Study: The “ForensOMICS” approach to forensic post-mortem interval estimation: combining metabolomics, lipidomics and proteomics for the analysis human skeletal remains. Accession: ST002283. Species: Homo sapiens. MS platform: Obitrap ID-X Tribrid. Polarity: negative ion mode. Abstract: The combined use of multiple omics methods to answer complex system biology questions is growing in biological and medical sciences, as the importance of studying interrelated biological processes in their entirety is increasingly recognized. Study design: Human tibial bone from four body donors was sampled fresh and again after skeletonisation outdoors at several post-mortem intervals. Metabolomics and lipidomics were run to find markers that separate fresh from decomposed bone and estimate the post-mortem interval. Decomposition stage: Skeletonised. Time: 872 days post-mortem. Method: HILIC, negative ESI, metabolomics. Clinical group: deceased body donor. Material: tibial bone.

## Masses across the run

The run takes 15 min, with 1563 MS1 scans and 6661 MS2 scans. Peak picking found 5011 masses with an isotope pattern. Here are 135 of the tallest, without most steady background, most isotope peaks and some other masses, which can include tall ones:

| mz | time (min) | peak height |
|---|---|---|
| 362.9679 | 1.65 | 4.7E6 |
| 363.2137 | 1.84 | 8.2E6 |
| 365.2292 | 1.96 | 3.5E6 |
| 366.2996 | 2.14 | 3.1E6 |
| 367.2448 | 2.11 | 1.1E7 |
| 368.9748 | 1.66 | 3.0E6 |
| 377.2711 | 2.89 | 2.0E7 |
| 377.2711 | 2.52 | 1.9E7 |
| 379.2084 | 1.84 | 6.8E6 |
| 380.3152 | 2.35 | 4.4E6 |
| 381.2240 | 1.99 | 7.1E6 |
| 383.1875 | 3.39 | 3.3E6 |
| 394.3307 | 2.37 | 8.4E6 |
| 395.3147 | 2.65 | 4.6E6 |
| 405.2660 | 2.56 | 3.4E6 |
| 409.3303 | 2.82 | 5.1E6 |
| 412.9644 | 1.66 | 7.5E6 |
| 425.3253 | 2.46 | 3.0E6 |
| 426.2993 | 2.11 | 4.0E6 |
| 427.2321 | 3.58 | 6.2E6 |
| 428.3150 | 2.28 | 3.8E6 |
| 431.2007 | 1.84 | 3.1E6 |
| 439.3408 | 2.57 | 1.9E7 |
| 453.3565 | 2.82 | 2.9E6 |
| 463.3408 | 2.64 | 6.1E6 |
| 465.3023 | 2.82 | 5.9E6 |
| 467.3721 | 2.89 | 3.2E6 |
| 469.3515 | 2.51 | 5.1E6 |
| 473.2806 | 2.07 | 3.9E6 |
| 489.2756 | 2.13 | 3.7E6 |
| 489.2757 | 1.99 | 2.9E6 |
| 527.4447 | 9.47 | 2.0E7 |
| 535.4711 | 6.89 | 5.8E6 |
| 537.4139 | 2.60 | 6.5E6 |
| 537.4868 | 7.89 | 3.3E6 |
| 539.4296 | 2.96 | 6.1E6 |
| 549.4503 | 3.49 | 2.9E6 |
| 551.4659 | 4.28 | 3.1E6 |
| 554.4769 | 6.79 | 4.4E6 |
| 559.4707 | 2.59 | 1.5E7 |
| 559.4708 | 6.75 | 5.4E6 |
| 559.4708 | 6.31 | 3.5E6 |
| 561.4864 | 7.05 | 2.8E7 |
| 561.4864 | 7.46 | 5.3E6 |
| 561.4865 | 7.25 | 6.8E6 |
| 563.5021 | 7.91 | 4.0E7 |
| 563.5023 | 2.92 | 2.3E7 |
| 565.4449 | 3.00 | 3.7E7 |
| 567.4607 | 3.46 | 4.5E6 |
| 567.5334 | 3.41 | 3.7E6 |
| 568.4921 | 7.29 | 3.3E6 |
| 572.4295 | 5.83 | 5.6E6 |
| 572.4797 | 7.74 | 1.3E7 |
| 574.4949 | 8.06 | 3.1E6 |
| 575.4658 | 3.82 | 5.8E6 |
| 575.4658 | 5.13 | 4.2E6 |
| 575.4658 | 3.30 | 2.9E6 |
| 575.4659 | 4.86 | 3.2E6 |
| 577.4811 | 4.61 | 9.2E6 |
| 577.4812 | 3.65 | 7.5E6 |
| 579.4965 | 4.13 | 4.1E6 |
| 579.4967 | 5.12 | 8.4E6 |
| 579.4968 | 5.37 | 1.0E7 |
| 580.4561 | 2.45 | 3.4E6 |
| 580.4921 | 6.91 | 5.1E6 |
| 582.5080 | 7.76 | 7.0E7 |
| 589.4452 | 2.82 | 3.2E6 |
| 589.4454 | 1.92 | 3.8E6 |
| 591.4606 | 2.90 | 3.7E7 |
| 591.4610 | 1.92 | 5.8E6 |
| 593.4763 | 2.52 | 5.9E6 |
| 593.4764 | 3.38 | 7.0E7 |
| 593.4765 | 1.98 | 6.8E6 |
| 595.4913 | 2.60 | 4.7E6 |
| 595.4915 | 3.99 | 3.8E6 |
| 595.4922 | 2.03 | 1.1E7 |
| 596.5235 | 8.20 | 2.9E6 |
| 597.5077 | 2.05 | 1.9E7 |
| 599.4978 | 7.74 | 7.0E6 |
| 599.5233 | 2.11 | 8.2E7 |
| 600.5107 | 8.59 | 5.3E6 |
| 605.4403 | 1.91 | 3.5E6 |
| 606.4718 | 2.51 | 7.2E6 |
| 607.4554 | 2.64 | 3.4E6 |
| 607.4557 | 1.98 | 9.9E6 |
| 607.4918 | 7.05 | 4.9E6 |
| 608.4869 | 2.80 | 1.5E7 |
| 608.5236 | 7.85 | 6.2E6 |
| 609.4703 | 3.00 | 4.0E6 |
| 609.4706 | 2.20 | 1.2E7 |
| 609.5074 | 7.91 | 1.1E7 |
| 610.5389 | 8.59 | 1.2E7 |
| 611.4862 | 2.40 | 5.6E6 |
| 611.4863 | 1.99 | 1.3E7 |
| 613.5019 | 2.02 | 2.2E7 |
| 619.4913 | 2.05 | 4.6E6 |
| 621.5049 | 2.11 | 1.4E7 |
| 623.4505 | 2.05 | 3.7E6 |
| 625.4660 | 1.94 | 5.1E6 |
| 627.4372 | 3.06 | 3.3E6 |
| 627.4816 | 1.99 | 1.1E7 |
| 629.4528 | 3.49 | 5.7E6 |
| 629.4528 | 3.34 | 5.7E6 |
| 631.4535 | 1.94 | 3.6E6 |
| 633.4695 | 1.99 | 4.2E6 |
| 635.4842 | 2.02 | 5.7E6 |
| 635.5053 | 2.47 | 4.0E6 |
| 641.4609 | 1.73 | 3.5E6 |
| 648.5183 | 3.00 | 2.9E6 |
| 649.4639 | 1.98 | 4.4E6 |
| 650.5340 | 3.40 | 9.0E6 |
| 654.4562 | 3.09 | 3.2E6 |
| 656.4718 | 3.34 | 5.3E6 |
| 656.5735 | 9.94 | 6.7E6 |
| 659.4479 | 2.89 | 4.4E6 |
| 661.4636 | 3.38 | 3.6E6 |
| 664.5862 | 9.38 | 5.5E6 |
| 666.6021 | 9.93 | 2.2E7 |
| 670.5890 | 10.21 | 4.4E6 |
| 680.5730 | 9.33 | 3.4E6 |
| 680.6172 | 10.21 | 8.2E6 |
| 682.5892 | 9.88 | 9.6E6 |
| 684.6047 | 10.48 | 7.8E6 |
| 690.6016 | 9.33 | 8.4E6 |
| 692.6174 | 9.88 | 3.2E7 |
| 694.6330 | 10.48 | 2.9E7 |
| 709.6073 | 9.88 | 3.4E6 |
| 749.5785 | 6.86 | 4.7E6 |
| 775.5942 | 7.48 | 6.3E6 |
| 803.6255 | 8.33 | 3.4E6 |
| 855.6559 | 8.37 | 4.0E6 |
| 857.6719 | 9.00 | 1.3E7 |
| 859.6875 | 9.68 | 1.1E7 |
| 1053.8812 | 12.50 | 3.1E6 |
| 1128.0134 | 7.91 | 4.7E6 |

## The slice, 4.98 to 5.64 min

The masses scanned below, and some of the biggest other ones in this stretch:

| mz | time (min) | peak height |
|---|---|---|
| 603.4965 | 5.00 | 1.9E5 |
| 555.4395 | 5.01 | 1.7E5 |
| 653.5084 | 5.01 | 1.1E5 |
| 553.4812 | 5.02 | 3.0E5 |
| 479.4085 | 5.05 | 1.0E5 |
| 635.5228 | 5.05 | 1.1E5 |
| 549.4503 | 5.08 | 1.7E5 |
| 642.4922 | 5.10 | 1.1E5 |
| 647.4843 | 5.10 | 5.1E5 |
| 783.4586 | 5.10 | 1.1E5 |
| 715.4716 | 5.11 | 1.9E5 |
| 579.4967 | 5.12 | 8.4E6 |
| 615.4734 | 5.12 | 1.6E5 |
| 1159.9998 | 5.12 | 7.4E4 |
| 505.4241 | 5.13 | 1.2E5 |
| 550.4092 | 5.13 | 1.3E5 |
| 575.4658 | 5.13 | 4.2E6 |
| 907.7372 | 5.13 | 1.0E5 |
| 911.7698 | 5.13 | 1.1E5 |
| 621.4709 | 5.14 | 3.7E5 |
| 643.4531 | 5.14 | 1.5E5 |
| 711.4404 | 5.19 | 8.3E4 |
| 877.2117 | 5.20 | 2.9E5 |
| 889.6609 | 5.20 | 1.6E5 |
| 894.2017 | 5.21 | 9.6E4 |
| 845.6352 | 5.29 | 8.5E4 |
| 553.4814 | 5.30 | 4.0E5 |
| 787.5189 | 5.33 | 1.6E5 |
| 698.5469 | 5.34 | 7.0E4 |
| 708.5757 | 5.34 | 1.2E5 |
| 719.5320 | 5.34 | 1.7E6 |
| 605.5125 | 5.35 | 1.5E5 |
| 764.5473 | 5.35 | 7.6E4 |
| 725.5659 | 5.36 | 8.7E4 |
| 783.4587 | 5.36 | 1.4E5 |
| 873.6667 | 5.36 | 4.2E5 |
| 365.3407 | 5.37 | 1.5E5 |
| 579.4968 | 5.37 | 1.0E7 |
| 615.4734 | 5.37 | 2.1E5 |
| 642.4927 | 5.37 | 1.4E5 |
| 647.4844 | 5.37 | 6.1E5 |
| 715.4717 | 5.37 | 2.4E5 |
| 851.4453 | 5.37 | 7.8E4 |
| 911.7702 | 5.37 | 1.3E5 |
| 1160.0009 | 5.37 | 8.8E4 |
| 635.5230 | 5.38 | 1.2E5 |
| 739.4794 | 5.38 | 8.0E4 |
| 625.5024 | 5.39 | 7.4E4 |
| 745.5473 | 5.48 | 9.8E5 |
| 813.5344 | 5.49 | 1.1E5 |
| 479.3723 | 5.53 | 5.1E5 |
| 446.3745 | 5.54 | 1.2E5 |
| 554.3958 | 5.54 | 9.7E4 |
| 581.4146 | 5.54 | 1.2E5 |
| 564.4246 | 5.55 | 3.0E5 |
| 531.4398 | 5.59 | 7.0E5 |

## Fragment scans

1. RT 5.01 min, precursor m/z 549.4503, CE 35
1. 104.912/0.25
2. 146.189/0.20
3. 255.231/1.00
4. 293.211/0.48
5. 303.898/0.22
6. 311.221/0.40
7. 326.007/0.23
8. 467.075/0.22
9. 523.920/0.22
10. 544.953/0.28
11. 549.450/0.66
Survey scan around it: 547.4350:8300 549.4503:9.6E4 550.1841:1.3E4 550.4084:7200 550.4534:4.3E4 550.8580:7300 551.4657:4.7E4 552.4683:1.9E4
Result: Ion formula probably C34H61O5-. Confidence 0.65.
Peak formulas, by exact mass: 255.231: C16H31O2-; 293.211: C18H29O3-; 311.221: C18H31O4-; 549.450: C34H61O5- precursor

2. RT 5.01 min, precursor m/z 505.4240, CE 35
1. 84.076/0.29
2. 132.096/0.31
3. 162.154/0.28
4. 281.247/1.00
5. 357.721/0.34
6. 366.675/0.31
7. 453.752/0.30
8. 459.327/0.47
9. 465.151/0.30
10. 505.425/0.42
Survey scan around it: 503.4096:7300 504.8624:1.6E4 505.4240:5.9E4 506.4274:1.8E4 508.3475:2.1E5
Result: Ion formula probably C32H57O4-. A better scan would help confirm this. Some main peaks are unassigned, so the spectrum may be mixed.

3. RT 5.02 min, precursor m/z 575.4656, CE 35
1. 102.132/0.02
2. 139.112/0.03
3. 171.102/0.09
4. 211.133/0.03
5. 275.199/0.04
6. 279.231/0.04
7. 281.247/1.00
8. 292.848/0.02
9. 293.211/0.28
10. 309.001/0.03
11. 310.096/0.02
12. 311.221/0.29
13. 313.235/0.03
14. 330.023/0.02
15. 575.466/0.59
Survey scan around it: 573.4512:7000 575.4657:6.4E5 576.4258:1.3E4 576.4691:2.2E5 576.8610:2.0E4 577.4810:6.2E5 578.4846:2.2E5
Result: Ion formula probably C36H63O5-. Confidence 0.84. Likely class: Fatty Acyls.
Peak formulas, by exact mass: 171.102: C9H15O3-; 281.247: C18H33O2-; 293.211: C18H29O3-; 311.221: C18H31O4-; 575.466: C36H63O5- precursor

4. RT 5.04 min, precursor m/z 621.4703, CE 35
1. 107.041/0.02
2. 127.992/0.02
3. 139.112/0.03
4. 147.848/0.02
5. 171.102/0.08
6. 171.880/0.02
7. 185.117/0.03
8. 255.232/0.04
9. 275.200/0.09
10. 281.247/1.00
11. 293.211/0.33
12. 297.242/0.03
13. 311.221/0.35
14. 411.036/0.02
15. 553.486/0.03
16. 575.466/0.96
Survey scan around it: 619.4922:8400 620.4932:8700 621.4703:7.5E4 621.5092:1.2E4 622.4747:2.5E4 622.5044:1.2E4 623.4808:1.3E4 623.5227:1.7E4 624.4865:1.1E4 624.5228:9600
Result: Ion formula probably C37H65O7-. Confidence 0.85.
Peak formulas, by exact mass: 171.102: C9H15O3-; 275.200: C18H27O2-; 281.247: C18H33O2-; 293.211: C18H29O3-; 311.221: C18H31O4-; 575.466: C36H63O5- loss of CH2O2

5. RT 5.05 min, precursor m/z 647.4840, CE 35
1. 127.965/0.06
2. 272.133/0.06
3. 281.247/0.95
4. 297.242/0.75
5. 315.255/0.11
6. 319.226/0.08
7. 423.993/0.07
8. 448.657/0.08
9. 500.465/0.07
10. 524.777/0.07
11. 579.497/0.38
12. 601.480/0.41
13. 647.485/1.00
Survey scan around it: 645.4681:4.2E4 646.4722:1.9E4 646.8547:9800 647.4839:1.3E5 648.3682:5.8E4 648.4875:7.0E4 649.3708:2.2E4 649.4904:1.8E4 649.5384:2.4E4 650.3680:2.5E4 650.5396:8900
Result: Ion formula probably C37H68NaO7-. Another ion of the same compound would help confirm this. Confidence 0.69.
Peak formulas, by exact mass: 315.255: C18H35O4-; 601.480: C36H66NaO5- loss of CH2O2; 647.485: C37H68NaO7- precursor

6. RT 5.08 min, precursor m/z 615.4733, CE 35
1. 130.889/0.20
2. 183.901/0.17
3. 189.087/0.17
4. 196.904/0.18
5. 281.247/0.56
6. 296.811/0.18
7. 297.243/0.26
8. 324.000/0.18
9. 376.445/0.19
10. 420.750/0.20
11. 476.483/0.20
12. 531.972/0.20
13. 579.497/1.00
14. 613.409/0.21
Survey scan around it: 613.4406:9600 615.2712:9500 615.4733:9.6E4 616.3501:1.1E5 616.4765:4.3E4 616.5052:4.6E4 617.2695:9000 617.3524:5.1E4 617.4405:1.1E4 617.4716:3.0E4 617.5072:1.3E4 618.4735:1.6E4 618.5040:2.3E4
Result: Ion formula probably C36H68ClO5-. Another ion of the same compound would help confirm this.

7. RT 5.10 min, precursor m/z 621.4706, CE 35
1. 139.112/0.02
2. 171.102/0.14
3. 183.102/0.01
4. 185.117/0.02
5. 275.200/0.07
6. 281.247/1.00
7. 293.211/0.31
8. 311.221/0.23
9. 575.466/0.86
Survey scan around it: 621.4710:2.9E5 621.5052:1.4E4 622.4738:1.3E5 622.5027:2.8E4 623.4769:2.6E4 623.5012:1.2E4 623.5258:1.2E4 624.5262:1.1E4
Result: Ion formula probably C37H65O7-. Confidence 0.85.
Peak formulas, by exact mass: 171.102: C9H15O3-; 275.200: C18H27O2-; 281.247: C18H33O2-; 293.211: C18H29O3-; 311.221: C18H31O4-; 575.466: C36H63O5- loss of CH2O2

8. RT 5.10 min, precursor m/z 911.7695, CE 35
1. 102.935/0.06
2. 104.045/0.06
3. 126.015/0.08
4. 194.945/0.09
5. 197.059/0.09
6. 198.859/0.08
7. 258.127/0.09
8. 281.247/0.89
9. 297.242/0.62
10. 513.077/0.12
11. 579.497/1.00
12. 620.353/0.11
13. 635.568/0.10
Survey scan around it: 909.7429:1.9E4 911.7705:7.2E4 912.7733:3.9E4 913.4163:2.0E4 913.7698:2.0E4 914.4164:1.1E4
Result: Ion formula probably C58H103O7-. Confidence 0.59.
Peak formulas, by exact mass: 197.059: C13H9O2-; 281.247: C18H33O2-; 297.242: C18H33O3-; 579.497: C36H67O5-

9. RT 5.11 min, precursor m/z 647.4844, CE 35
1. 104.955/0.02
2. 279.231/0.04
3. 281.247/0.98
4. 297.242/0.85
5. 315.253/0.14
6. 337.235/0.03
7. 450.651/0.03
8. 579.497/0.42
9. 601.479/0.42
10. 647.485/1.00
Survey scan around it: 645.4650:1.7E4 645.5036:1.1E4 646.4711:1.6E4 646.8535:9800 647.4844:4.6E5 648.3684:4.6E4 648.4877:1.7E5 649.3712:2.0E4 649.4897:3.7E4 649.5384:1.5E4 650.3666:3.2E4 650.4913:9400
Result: Comes out with scan 6, and together they fit one molecule, C36H68O5, as [M+Cl]- there and [M-H+HCOONa]- here. The ion is then C37H68NaO7-.
Peak formulas, by exact mass: 315.253: C18H35O4-; 601.479: C36H66NaO5- loss of CH2O2; 647.485: C37H68NaO7- precursor

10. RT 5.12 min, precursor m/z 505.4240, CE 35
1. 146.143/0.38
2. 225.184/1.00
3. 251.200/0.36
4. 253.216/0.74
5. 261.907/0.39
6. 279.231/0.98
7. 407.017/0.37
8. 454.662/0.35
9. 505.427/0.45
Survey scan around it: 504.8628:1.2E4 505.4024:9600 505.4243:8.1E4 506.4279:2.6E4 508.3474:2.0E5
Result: Likely formula C32H58O4 ([M-H]-, ion C32H57O4-). Confidence 0.73.
Candidates for C32H58O4 [M-H]-, with the chance of each: 8-[(Z)-tetradec-9-enoyl]oxyoctadec-9-enoic acid, CCCCC=CCCCCCCCC(=O)OC(C=CCCCCCCCC)CCCCCCC(=O)O (0.22); 8-[(Z)-hexadec-9-enoyl]oxyhexadec-9-enoic acid, CCCCCCC=CCCCCCCCC(=O)OC(C=CCCCCCC)CCCCCCC(=O)O (0.10); 3-[(9Z,12Z)-octadeca-9,12-dienoyl]oxytetradecanoic acid, CCCCCC=CCC=CCCCCCCCC(=O)OC(CCCCCCCCCCC)CC(=O)O (0.10); 4-[(9Z,12Z)-octadeca-9,12-dienoyl]oxytetradecanoic acid, CCCCCC=CCC=CCCCCCCCC(=O)OC(CCCCCCCCCC)CCC(=O)O (0.06); 5-[(9Z,12Z)-octadeca-9,12-dienoyl]oxytetradecanoic acid, CCCCCC=CCC=CCCCCCCCC(=O)OC(CCCCCCCCC)CCCC(=O)O (0.06); not listed (0.46)
Peak formulas, by exact mass: 225.184: C14H25O2-; 251.200: C16H27O2-; 253.216: C16H29O2-; 279.231: C18H31O2-; 505.427: C32H57O4- precursor

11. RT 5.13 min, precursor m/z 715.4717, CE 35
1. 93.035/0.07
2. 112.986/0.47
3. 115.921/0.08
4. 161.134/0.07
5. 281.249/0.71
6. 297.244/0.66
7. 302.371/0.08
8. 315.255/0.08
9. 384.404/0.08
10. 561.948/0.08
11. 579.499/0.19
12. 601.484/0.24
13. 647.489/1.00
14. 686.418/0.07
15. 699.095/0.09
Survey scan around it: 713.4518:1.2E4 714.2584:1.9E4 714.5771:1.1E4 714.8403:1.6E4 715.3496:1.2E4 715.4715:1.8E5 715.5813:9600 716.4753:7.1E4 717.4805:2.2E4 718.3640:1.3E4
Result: Likely formula C38H66O5 ([M+CF3COO]-, ion C40H66F3O7-). Another ion of the same compound would help confirm this. Confidence 0.84.
Peak formulas, by exact mass: 112.986: C2F3O2-; 281.249: C18H33O2-; 297.244: C18H33O3-; 315.255: C18H35O4-

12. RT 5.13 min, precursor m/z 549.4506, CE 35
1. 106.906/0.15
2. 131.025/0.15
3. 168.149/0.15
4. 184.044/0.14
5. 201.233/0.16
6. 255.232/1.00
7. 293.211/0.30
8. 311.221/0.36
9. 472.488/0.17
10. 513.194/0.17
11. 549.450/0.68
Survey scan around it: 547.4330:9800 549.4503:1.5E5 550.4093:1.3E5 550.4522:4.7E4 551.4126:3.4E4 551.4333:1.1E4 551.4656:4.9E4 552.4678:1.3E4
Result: Ion formula probably C34H61O5-. A better scan would help confirm this. Confidence 0.69.
Peak formulas, by exact mass: 255.232: C16H31O2-; 293.211: C18H29O3-; 311.221: C18H31O4-; 549.450: C34H61O5- precursor

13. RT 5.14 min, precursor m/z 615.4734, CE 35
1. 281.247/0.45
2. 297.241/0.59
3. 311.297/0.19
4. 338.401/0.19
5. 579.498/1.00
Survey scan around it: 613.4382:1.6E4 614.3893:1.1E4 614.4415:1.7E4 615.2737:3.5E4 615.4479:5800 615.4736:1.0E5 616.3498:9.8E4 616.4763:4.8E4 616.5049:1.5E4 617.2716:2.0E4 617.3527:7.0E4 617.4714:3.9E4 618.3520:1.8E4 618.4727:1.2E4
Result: Ion formula probably C36H68ClO5-. Another ion of the same compound would help confirm this. Confidence 0.65.
Peak formulas, by exact mass: 281.247: C18H33O2-; 297.241: C18H33O3-; 311.297: C20H39O2-; 579.498: C36H67O5- loss of HCl

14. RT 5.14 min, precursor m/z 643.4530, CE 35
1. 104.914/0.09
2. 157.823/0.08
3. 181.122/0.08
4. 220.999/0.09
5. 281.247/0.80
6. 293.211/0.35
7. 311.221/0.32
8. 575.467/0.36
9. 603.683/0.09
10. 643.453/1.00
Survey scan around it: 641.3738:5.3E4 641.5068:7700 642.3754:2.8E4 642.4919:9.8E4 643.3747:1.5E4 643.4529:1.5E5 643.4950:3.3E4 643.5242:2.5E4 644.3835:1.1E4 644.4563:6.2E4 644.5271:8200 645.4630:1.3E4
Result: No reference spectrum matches. Ranked ion formulas (unconfirmed): C34H63N2O9- 0.27; C39H63O7- 0.17.

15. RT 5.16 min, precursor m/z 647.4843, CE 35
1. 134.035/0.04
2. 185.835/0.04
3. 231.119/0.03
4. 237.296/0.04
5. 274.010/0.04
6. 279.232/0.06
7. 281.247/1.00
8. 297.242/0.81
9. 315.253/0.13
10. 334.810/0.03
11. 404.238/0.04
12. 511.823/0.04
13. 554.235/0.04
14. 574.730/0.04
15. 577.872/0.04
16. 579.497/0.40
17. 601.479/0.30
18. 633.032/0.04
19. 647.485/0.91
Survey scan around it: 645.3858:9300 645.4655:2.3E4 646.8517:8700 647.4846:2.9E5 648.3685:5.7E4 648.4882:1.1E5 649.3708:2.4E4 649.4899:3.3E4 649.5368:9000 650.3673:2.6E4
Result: Appears at about the same time as scan 11, and the two masses fit one molecule, C38H66O5, as [M+CF3COO]- there and [M+HCOO]- here. Going by this scan only: Ion formula probably C37H68NaO7-. Another ion of the same compound would help confirm this. Confidence 0.71.
Peak formulas, by exact mass: 315.253: C18H35O4-; 601.479: C36H66NaO5- loss of CH2O2; 647.485: C37H68NaO7- precursor

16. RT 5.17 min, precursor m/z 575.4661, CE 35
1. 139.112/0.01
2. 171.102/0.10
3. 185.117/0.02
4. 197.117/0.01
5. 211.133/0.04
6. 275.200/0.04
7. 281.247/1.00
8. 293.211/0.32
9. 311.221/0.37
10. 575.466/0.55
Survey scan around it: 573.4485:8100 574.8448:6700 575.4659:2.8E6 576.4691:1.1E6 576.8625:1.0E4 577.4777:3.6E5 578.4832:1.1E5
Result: Ion formula probably C36H63O5-. Confidence 0.84. Likely class: Fatty Acyls.
Peak formulas, by exact mass: 171.102: C9H15O3-; 275.200: C18H27O2-; 281.247: C18H33O2-; 293.211: C18H29O3-; 311.221: C18H31O4-; 575.466: C36H63O5- precursor

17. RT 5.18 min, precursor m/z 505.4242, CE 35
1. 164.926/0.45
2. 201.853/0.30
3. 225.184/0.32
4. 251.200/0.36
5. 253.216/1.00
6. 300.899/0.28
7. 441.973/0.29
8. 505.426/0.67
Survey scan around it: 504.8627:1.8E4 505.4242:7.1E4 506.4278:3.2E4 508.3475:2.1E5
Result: Ion formula probably C32H57O4-. Confidence 0.76.
Peak formulas, by exact mass: 225.184: C14H25O2-; 251.200: C16H27O2-; 253.216: C16H29O2-; 505.426: C32H57O4- precursor

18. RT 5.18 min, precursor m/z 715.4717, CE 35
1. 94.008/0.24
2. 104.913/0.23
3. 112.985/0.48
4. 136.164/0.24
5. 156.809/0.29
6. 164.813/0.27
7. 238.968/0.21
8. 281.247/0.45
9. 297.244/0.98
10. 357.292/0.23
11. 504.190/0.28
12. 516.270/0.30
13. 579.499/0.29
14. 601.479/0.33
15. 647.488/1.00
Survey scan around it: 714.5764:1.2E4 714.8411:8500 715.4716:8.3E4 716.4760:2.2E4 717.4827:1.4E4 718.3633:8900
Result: Likely formula C38H66O5 ([M+CF3COO]-, ion C40H66F3O7-). Another ion of the same compound would help confirm this. Confidence 0.86.
Peak formulas, by exact mass: 112.985: C2F3O2-; 297.244: C18H33O3-; 357.292: C25H38F-

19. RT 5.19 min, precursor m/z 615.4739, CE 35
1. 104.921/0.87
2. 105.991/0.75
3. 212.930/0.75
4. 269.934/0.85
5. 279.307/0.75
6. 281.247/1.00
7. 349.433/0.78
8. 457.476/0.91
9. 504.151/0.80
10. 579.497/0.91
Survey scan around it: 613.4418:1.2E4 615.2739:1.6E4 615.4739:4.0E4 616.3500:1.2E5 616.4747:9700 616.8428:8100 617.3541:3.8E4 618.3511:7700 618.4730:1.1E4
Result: Likely formula C36H68O5 ([M+Cl]-, ion C36H68ClO5-). Confidence 0.77. Likely class: Fatty Acyls. Another ion of the same compound would help confirm this.
Peak formulas, by exact mass: 279.307: C20H39-; 281.247: C18H33O2-; 457.476: C33H61-; 579.497: C36H67O5- loss of HCl

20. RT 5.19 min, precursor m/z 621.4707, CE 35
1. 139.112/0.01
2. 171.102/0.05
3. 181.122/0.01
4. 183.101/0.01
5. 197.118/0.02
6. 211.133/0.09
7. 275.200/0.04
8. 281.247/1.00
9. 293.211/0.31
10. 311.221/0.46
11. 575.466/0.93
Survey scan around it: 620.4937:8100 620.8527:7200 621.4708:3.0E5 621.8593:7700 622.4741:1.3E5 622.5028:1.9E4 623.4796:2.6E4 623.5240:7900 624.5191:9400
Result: Ion formula probably C37H65O7-. Confidence 0.85.
Peak formulas, by exact mass: 171.102: C9H15O3-; 211.133: C12H19O3-; 281.247: C18H33O2-; 293.211: C18H29O3-; 311.221: C18H31O4-; 575.466: C36H63O5- loss of CH2O2

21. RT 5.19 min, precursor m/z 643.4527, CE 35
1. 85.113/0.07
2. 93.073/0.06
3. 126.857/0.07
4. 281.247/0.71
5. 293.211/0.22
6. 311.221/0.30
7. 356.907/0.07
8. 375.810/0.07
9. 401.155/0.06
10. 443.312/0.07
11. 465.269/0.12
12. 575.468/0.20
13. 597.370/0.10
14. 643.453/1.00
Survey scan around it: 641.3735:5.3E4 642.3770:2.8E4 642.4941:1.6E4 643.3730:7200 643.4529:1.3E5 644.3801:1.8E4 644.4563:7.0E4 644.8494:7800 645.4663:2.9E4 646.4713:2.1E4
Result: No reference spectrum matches. Ranked ion formulas (unconfirmed): C39H63O7- 0.17.

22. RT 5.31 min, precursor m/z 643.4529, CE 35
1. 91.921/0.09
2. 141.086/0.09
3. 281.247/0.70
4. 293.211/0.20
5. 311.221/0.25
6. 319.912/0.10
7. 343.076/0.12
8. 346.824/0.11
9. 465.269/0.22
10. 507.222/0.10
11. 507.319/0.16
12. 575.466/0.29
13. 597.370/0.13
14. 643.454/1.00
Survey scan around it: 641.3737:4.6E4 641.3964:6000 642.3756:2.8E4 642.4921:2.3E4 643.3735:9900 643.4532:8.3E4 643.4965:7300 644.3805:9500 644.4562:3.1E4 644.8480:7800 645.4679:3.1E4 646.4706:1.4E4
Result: Ion formula probably C37H64NaO7-. Another ion of the same compound would help confirm this. Confidence 0.65.

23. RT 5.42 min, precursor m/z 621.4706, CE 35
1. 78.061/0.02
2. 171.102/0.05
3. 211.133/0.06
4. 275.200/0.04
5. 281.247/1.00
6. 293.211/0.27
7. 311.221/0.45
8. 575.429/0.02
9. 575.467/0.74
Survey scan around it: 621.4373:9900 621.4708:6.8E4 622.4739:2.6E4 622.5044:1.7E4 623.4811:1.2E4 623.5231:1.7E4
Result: Ion formula probably C37H65O7-. Confidence 0.85.
Peak formulas, by exact mass: 171.102: C9H15O3-; 211.133: C12H19O3-; 275.200: C18H27O2-; 281.247: C18H33O2-; 293.211: C18H29O3-; 311.221: C18H31O4-; 575.467: C36H63O5- loss of CH2O2

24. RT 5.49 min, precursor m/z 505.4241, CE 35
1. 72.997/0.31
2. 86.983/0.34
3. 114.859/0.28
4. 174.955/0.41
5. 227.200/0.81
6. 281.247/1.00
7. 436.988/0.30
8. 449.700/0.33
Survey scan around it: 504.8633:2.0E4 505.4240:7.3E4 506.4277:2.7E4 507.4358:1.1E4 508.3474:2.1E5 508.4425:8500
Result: Ion formula probably C32H57O4-. A better scan would help confirm this. Some main peaks are unassigned, so the spectrum may be mixed.

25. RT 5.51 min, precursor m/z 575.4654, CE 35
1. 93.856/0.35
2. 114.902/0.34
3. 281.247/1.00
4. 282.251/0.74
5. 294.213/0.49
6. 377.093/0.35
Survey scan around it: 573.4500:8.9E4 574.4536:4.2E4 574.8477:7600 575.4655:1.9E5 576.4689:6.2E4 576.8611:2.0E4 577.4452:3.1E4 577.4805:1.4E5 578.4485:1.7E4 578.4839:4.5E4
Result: Ion formula probably C36H63O5-. A better scan would help confirm this. Some main peaks are unassigned, so the spectrum may be mixed.

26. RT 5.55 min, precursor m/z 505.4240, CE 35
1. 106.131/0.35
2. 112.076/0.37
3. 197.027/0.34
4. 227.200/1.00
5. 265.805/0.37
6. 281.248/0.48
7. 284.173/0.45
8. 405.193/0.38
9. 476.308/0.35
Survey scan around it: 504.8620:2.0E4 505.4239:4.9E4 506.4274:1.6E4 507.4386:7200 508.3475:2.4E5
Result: Ion formula probably C32H57O4-. A better scan would help confirm this. Some main peaks are unassigned, so the spectrum may be mixed.

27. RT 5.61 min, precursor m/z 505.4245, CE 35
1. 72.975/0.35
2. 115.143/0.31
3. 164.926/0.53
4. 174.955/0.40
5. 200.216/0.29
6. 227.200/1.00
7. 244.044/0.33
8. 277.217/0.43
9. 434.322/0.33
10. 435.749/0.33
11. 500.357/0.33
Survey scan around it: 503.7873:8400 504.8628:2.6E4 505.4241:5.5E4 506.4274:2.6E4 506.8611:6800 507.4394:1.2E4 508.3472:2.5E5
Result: Ion formula probably C32H57O4-. Some main peaks are unassigned, so the spectrum may be mixed.

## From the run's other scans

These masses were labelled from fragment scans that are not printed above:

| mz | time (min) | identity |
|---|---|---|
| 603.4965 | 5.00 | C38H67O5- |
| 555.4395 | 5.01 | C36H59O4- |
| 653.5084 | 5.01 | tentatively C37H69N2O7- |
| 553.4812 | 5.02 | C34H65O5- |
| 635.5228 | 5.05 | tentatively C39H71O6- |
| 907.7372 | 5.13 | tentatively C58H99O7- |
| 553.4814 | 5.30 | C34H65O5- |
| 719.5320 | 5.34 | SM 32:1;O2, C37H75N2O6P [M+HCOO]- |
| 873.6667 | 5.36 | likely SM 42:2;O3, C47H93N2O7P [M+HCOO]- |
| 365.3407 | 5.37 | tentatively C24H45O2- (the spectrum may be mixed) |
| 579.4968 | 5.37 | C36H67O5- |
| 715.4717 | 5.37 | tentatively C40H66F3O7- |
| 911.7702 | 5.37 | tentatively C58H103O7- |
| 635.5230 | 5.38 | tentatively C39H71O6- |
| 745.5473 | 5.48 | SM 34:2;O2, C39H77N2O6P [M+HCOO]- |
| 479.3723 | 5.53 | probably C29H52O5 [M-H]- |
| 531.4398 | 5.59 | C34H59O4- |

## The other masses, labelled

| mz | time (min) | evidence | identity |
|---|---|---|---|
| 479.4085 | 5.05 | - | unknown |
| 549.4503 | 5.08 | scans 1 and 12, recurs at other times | tentatively C34H61O5- (perhaps background, or a peak's tail) |
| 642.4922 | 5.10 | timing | probably [M+NO3]- of the molecule that gives 615.4734 (C36H68O5) |
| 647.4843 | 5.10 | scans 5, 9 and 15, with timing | tentatively C37H68NaO7-, though it may just be [M+HCOO]- of the molecule that gives 715.4716 (C38H66O5) |
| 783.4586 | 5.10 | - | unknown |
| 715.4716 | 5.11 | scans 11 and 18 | probably C38H66O5 [M+CF3COO]- |
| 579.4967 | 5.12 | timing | probably [M-H]- of the molecule that gives 615.4734 (C36H68O5) |
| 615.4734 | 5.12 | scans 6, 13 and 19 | probably C36H68O5 [M+Cl]- |
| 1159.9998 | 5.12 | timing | probably [2M-H]- of the molecule that gives 615.4734 (C36H68O5) |
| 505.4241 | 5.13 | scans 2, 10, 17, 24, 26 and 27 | probably C32H58O4 [M-H]- |
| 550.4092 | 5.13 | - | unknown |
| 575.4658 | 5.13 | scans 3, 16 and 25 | tentatively C36H63O5- |
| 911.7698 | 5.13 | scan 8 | tentatively C58H103O7- |
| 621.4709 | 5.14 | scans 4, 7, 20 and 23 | tentatively C37H65O7- |
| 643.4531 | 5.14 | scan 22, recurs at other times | tentatively C37H64NaO7- (perhaps background, or a peak's tail) |
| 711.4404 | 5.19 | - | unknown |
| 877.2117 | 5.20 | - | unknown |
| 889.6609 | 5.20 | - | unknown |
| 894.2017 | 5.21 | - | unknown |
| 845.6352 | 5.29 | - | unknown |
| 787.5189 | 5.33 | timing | probably [M+HCOO+HCOONa]- of the molecule that gives 719.5320 (SM 32:1;O2) |
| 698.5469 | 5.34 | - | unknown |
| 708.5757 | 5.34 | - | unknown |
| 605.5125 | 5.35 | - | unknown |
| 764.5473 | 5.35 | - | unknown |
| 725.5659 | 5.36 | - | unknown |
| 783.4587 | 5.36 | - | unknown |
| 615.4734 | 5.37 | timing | probably [M+Cl]- of the molecule that gives 579.4968 (C36H68O5) |
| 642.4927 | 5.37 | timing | probably [M+NO3]- of the molecule that gives 579.4968 (C36H68O5) |
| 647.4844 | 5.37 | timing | probably [M-H+HCOONa]- of the molecule that gives 579.4968 (C36H68O5) |
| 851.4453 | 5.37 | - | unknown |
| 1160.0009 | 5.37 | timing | probably [2M-H]- of the molecule that gives 579.4968 (C36H68O5) |
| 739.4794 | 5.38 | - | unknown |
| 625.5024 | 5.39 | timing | probably [M+HCOO]- of the molecule that gives 579.4968 (C36H68O5) |
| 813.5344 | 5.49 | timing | probably [M+HCOO+HCOONa]- of the molecule that gives 745.5473 (SM 34:2;O2) |
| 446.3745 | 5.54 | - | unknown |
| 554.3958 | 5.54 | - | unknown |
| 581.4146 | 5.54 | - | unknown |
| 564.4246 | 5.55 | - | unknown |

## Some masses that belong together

- At 5.12 min, 4 masses probably come from one molecule, C36H68O5: 615.4734 [M+Cl]-, 579.4967 [M-H]-, 642.4922 [M+NO3]- and 1159.9998 [2M-H]-.
- At 5.34 min, 2 masses probably come from one molecule, SM 32:1;O2 (C37H75N2O6P): 719.5320 [M+HCOO]- and 787.5189 [M+HCOO+HCOONa]-.
- At 5.37 min, 6 masses probably come from one molecule, C36H68O5: 579.4968 [M-H]-, 625.5024 [M+HCOO]-, 615.4734 [M+Cl]-, 642.4927 [M+NO3]-, 647.4844 [M-H+HCOONa]- and 1160.0009 [2M-H]-.
- At 5.48 min, 2 masses probably come from one molecule, SM 34:2;O2 (C39H77N2O6P): 745.5473 [M+HCOO]- and 813.5344 [M+HCOO+HCOONa]-.